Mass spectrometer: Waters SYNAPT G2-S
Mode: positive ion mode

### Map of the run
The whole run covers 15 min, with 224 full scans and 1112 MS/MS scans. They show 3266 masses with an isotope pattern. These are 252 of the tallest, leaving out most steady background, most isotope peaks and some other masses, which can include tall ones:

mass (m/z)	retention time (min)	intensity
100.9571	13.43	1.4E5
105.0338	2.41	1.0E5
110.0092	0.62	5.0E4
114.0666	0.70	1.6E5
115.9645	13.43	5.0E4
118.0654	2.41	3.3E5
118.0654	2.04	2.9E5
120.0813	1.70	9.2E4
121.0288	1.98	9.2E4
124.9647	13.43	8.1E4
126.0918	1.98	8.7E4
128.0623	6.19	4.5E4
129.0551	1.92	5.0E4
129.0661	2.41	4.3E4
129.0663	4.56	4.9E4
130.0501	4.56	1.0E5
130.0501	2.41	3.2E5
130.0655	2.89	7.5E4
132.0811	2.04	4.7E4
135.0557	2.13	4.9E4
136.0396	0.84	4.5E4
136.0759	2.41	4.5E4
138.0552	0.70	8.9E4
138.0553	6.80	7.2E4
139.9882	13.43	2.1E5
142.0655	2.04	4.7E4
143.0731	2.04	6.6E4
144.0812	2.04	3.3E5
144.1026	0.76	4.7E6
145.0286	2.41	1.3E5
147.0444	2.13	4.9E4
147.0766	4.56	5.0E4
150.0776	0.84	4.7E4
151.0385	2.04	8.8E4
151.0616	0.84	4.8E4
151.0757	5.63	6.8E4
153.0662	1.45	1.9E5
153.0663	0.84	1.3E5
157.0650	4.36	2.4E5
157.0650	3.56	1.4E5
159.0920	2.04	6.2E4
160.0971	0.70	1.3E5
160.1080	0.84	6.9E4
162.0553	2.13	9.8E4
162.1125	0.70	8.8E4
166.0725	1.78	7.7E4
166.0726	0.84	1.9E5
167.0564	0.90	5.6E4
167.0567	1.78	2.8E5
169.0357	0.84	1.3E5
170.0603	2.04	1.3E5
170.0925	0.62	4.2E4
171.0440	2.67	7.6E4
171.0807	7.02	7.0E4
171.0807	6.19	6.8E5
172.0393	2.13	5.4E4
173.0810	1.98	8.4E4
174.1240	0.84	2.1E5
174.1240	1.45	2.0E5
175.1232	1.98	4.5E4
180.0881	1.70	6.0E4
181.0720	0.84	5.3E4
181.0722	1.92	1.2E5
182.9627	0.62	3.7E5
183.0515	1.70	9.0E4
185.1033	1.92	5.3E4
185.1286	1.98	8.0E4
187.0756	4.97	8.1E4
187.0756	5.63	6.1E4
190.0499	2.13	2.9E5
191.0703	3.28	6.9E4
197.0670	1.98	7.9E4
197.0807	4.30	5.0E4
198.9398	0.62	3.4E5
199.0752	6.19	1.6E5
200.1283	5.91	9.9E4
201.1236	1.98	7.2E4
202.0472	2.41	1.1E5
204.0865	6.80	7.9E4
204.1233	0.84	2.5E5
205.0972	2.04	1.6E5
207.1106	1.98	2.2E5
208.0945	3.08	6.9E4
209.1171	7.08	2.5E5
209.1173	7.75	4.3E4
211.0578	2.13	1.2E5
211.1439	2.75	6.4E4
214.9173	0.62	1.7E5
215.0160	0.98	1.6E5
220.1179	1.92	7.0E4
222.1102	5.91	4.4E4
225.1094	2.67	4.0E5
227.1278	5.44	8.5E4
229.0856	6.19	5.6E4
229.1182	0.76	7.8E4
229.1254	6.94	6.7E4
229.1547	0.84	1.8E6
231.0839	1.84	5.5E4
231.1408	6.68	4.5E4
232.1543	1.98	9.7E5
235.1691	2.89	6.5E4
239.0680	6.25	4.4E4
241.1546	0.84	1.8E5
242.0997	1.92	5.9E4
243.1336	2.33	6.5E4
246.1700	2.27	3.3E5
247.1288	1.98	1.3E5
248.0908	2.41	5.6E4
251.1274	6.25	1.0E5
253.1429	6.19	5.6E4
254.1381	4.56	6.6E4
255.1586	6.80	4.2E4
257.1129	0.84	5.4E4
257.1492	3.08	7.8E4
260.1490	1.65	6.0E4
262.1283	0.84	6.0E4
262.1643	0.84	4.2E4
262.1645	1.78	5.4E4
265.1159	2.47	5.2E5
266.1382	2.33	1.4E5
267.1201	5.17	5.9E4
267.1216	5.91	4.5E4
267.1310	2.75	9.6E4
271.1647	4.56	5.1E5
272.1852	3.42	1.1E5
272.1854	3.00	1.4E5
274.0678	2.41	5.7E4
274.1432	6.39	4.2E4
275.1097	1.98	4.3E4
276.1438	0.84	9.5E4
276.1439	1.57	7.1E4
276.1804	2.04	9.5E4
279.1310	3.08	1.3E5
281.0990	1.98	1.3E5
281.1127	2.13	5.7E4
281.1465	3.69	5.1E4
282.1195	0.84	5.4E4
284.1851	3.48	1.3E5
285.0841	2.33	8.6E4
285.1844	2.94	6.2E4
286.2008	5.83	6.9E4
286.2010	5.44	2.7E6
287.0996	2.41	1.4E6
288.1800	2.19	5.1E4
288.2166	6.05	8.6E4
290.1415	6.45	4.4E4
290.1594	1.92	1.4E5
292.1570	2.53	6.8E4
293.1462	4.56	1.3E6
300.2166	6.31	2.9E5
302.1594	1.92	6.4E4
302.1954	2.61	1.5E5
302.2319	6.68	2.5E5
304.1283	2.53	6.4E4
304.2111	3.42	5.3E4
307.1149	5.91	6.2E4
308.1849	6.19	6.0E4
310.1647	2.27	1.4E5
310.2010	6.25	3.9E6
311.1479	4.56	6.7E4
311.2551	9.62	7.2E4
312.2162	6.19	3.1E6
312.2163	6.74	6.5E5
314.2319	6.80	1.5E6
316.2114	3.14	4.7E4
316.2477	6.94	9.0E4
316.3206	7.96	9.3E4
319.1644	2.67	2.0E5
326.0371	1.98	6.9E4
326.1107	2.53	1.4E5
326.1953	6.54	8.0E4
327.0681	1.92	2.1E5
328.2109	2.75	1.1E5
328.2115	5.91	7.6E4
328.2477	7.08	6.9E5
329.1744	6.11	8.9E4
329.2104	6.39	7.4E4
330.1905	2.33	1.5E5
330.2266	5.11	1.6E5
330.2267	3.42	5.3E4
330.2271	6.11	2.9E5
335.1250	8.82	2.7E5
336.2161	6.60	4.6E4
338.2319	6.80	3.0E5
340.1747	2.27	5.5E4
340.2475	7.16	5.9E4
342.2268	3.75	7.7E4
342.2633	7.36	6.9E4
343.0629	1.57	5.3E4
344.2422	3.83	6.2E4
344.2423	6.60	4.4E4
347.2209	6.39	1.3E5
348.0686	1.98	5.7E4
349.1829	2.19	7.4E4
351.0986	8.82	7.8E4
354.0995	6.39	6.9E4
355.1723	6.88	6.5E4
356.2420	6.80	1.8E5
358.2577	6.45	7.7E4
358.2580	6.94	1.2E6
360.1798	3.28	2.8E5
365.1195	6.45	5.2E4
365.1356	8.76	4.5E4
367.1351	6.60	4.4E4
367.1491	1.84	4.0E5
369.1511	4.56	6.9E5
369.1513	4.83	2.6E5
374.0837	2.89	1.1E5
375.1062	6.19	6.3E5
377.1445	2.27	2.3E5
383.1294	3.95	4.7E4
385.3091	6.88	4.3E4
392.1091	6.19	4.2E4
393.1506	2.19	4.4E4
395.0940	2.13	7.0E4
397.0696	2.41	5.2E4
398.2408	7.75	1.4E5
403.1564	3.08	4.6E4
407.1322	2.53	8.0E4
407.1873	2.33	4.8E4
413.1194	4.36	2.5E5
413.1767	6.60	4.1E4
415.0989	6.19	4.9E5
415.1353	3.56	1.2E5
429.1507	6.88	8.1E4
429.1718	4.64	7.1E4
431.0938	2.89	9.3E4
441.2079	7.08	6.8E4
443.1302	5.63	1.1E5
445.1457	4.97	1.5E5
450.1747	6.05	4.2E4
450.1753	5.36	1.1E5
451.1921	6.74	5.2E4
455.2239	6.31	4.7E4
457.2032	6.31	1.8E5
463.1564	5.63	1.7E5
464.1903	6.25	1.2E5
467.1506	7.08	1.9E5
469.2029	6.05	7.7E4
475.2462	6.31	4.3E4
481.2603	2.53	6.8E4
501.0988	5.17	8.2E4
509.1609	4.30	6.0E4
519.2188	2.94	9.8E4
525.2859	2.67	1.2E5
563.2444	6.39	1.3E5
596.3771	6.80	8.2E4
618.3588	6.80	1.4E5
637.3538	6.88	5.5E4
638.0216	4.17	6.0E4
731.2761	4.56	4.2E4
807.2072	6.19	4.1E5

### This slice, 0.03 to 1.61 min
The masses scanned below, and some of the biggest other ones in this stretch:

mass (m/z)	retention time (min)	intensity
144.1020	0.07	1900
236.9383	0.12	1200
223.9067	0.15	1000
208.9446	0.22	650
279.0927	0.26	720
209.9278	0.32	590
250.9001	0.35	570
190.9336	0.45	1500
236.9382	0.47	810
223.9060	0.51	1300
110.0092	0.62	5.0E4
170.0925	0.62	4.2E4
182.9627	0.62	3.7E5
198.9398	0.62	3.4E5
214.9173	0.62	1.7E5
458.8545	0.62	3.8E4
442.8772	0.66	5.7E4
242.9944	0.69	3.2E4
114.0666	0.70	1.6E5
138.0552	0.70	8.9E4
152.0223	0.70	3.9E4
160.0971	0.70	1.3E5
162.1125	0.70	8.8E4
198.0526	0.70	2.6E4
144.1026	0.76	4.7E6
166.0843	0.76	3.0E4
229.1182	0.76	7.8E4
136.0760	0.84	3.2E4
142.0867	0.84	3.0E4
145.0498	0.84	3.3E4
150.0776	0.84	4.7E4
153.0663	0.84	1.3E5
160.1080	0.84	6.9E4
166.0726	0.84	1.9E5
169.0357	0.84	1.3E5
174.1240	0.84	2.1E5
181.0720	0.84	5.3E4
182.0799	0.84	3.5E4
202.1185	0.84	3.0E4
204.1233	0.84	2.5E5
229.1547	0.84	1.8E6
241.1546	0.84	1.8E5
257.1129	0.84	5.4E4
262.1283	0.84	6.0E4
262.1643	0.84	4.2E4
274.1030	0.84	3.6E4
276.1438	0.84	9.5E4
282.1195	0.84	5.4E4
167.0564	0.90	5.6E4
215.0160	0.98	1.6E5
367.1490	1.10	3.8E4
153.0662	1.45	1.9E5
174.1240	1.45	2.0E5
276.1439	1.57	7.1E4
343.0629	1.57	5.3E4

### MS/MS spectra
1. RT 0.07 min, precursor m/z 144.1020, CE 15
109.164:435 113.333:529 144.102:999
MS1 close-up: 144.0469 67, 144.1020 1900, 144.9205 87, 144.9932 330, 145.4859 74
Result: Tentative composition C7H14NO2+. This scan alone may not settle the call.

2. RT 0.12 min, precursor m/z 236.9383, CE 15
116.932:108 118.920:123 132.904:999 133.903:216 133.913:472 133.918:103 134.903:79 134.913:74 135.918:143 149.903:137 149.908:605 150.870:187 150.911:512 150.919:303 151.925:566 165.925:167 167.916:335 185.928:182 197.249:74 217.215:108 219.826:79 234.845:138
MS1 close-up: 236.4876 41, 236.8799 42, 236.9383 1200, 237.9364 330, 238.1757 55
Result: Reads as inorganic or metal-containing ion. This scan alone may not settle the call.

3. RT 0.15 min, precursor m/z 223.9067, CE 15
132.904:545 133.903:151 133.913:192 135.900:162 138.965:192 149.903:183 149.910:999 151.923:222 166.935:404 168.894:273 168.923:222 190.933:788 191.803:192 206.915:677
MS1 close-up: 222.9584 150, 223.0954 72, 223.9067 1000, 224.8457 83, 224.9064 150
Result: Reads as inorganic or metal-containing ion. This scan alone may not settle the call.

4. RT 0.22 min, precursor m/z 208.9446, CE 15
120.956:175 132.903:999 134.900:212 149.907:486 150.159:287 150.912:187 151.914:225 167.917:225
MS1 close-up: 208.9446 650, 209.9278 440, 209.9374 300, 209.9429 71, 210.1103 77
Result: Reads as inorganic or metal-containing ion.

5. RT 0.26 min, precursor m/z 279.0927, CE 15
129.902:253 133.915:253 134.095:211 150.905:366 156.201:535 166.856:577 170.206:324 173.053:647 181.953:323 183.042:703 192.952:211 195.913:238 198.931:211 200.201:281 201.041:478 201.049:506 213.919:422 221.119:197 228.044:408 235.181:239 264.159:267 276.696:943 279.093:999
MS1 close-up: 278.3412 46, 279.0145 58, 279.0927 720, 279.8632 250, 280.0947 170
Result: The ion is C18H16OP+. This scan alone may not settle the call. Some main peaks are unassigned, so the spectrum may be mixed.

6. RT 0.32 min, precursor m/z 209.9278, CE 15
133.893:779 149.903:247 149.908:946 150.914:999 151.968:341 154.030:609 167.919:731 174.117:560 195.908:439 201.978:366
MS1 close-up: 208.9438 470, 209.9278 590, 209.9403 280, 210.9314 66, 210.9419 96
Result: Reads as inorganic or metal-containing ion. This scan alone may not settle the call. The spectrum may be mixed.

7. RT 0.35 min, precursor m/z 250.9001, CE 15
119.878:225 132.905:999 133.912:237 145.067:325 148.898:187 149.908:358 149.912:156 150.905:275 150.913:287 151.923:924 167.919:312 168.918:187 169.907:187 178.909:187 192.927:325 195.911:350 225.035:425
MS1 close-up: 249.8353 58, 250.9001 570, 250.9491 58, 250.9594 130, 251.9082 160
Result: Reads as inorganic or metal-containing ion. This scan alone may not settle the call.

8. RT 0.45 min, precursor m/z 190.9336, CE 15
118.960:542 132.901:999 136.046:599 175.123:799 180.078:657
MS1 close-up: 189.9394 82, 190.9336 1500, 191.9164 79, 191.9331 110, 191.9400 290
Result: Reads as inorganic or metal-containing ion. This scan alone may not settle the call.

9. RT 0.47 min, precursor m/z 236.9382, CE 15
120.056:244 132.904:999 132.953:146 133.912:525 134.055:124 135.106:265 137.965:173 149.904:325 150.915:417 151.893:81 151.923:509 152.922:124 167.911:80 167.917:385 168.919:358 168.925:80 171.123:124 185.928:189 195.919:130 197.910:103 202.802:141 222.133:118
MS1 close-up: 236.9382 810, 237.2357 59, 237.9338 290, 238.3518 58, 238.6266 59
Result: Reads as inorganic or metal-containing ion.

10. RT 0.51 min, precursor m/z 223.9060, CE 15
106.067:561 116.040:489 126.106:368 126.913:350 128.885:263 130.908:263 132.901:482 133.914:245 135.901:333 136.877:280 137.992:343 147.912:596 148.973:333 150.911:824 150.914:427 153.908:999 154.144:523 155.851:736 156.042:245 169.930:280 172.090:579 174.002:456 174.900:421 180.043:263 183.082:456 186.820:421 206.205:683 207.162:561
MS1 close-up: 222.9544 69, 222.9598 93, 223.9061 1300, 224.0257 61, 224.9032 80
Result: Reads as inorganic or metal-containing ion. This scan alone may not settle the call.

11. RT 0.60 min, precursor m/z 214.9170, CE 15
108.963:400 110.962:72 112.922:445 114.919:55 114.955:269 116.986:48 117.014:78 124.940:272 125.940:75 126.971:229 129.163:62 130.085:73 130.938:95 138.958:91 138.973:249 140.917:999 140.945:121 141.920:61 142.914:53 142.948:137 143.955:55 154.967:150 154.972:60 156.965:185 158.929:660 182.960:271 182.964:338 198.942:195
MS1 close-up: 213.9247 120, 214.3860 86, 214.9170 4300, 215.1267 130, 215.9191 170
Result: Reads as inorganic or metal-containing ion.

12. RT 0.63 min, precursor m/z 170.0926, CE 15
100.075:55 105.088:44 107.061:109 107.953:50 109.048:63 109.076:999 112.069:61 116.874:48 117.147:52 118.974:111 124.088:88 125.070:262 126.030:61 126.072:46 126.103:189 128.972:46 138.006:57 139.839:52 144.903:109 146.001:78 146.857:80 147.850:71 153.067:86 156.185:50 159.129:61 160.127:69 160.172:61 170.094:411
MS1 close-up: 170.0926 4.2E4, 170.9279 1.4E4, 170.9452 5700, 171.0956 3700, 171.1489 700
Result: C7H12N3O2+; most likely C7H11N3O2 as [M+H]+. No structure assigned.
Peak assignments:
- 170.094 C7H12N3O2+ precursor
- 126.103 C6H12N3+
- 126.030 C4H4N3O2+
- 125.070 C6H9N2O+
- 124.088 C6H10N3+
- 109.076 C6H9N2+
- 107.061 C6H7N2+
- 100.075 C5H10NO+
Candidates for C7H11N3O2 [M+H]+, with the chance of each:
- 1-Methyl-L-histidine, Cn1cnc(CC(N)C(=O)O)c1, p=0.09
- Ipronidazole, CC(C)c1ncc([N+](=O)[O-])n1C, p=0.07
- 3-methylhistidine, Cn1cncc1CC(N)C(=O)O, p=0.04
- not listed, p=0.80

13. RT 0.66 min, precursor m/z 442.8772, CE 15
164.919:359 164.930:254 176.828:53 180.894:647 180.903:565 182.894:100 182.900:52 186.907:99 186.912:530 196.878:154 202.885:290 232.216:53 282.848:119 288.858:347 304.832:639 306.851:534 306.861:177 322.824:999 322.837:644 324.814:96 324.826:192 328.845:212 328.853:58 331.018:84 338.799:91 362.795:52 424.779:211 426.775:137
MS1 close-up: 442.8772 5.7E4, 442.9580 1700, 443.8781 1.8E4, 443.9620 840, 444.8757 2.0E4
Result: Reads as inorganic or metal-containing ion. This scan alone may not settle the call.

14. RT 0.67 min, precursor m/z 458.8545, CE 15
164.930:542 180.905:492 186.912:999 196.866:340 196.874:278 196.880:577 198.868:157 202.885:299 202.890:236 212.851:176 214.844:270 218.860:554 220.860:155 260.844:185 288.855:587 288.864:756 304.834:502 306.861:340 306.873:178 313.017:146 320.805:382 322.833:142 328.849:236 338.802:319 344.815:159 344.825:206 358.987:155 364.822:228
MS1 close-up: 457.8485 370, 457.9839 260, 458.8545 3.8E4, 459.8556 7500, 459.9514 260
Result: Reads as inorganic or metal-containing ion. This scan alone may not settle the call.

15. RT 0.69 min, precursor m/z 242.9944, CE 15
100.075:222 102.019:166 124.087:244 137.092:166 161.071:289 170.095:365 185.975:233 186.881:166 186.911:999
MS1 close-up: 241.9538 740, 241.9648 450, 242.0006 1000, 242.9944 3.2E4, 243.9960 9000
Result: Reads as inorganic or metal-containing ion. This scan alone may not settle the call.

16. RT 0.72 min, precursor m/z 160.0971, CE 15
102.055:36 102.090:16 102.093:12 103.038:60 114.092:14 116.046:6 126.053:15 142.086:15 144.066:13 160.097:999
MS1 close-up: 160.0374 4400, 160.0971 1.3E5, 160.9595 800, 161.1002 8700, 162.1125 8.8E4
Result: C7H14NO3+; most likely C7H13NO3 as [M+H]+. No structure assigned.
Peak assignments:
- 160.097 C7H14NO3+ precursor
- 144.066 C6H10NO3+
- 142.086 C7H12NO2+
- 114.092 C6H12NO+
- 103.038 C4H7O3+
- 102.090 C5H12NO+
- 102.055 C4H8NO2+
Candidates for C7H13NO3 [M+H]+, with the chance of each:
- 2-hydroxy-1-(2-methylmorpholin-4-yl)ethanone, CC1CN(C(=O)CO)CCO1, p=0.29
- 2-hydroxy-1-[(3R)-3-methylmorpholin-4-yl]ethanone, CC1COCCN1C(=O)CO, p=0.10
- not listed, p=0.61

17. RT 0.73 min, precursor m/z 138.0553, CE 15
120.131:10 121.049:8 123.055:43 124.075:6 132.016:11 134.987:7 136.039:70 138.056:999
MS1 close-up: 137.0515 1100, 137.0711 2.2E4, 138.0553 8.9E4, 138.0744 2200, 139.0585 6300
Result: The ion is C7H8NO2+. This scan alone may not settle the call.

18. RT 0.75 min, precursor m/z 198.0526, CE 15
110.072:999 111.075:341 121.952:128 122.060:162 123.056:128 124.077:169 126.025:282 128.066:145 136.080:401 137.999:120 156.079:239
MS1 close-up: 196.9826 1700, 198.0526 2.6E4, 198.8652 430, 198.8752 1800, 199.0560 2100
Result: Comes out with scan 16, and the two masses fit one molecule, C7H13NO3, as [M+H]+ there and [M+K]+ here. That would make the ion C7H13KNO3+.

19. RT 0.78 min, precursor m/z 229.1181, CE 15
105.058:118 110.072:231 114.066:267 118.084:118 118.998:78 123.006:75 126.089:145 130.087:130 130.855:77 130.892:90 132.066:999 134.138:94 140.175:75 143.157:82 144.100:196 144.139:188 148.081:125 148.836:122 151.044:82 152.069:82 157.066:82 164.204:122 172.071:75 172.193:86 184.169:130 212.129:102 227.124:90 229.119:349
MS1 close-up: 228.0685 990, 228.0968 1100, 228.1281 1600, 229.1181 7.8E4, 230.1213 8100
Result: C10H17N2O4+; most likely C10H16N2O4 as [M+H]+. No structure assigned. This scan alone may not settle the call.
Peak assignments:
- 229.119 C10H17N2O4+ precursor
- 152.069 C8H10NO2+
- 132.066 C5H10NO3+
- 130.087 C6H12NO2+

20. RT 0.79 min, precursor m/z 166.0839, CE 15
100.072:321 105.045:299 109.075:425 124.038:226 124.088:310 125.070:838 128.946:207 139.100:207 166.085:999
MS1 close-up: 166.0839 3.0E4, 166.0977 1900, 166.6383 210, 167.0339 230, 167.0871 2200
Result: The ion is C7H13NNaO2+. This ion alone may not settle the call. Some main peaks are unassigned, so the spectrum may be mixed.

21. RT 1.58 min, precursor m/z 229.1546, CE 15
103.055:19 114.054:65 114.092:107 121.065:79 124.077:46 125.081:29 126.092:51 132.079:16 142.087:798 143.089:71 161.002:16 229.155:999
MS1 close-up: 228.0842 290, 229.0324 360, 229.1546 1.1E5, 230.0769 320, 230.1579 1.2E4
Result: [M]+ of C11H21N2O3; best candidate, uncertain: Tmap, CC(C(=O)N1CCCC1C(=O)[O-])[N+](C)(C)C.
Peak assignments:
- 229.155 C11H21N2O3+ precursor
- 142.087 C7H12NO2+
- 126.092 C7H12NO+
- 124.077 C7H10NO+
- 121.065 C8H9O+
- 114.092 C6H12NO+
- 114.054 C5H8NO2+
Candidates, with the chance of each:
- Tmap, CC(C(=O)N1CCCC1C(=O)[O-])[N+](C)(C)C as [M]+, p=0.66
- C[N+](C)(C)CCC(=O)N1CCCC1C(=O)O as [M]+ (in silico), p=0.03
- not listed, p=0.31

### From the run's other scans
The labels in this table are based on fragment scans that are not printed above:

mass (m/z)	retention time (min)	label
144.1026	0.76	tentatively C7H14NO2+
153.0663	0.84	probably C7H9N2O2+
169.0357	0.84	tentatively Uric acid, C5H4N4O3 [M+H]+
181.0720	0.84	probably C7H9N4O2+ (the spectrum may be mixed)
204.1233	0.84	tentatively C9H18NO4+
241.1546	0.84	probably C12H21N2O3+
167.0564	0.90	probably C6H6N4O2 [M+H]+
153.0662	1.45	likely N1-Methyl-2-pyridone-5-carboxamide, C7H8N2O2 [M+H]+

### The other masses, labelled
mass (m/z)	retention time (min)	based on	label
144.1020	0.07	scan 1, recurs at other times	tentatively C7H14NO2+ (perhaps background, or a peak's tail)
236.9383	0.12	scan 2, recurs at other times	probably an inorganic or metal-containing ion (perhaps background, or a peak's tail)
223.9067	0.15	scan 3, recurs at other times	probably an inorganic or metal-containing ion (perhaps background, or a peak's tail)
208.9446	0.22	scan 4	probably an inorganic or metal-containing ion
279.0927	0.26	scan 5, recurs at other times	probably C18H16OP+ (the spectrum may be mixed) (perhaps background, or a peak's tail)
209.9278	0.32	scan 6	probably an inorganic or metal-containing ion
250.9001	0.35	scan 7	probably an inorganic or metal-containing ion
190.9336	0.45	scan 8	probably an inorganic or metal-containing ion
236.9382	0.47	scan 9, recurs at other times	probably an inorganic or metal-containing ion (perhaps background, or a peak's tail)
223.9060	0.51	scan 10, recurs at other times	probably an inorganic or metal-containing ion (perhaps background, or a peak's tail)
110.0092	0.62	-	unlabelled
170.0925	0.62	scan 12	probably C7H11N3O2 [M+H]+
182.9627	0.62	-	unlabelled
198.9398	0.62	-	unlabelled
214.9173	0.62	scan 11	probably an inorganic or metal-containing ion
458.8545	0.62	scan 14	probably an inorganic or metal-containing ion
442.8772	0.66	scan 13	probably an inorganic or metal-containing ion
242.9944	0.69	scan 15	probably an inorganic or metal-containing ion
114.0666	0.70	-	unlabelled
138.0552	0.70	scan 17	probably C7H8NO2+
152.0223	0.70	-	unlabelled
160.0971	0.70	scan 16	probably C7H13NO3 [M+H]+
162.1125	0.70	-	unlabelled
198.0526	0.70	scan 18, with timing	probably [M+K]+ of the molecule that gives 160.0971 (C7H13NO3)
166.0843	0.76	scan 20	probably C7H13NNaO2+ (the spectrum may be mixed)
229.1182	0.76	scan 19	probably C10H16N2O4 [M+H]+
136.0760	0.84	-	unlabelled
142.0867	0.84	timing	probably an in-source fragment of the molecule that gives 229.1547 (tentatively Tmap)
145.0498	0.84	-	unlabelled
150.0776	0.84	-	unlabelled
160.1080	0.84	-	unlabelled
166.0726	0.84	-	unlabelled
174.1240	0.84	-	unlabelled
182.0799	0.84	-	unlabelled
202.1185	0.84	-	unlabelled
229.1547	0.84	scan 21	tentatively Tmap, C11H21N2O3 [M]+
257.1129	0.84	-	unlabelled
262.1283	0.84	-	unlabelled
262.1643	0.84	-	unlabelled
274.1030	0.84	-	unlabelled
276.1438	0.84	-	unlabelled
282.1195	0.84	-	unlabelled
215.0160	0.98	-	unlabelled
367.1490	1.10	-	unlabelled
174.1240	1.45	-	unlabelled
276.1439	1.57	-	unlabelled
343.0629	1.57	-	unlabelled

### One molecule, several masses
- At 0.70 min, 2 masses probably come from one molecule, C7H13NO3: 160.0971 [M+H]+ and 198.0526 [M+K]+.
- At 0.84 min, 2 masses probably come from one molecule, tentatively Tmap (C11H21N2O3): 229.1547 [M]+ and 142.0867 fragment.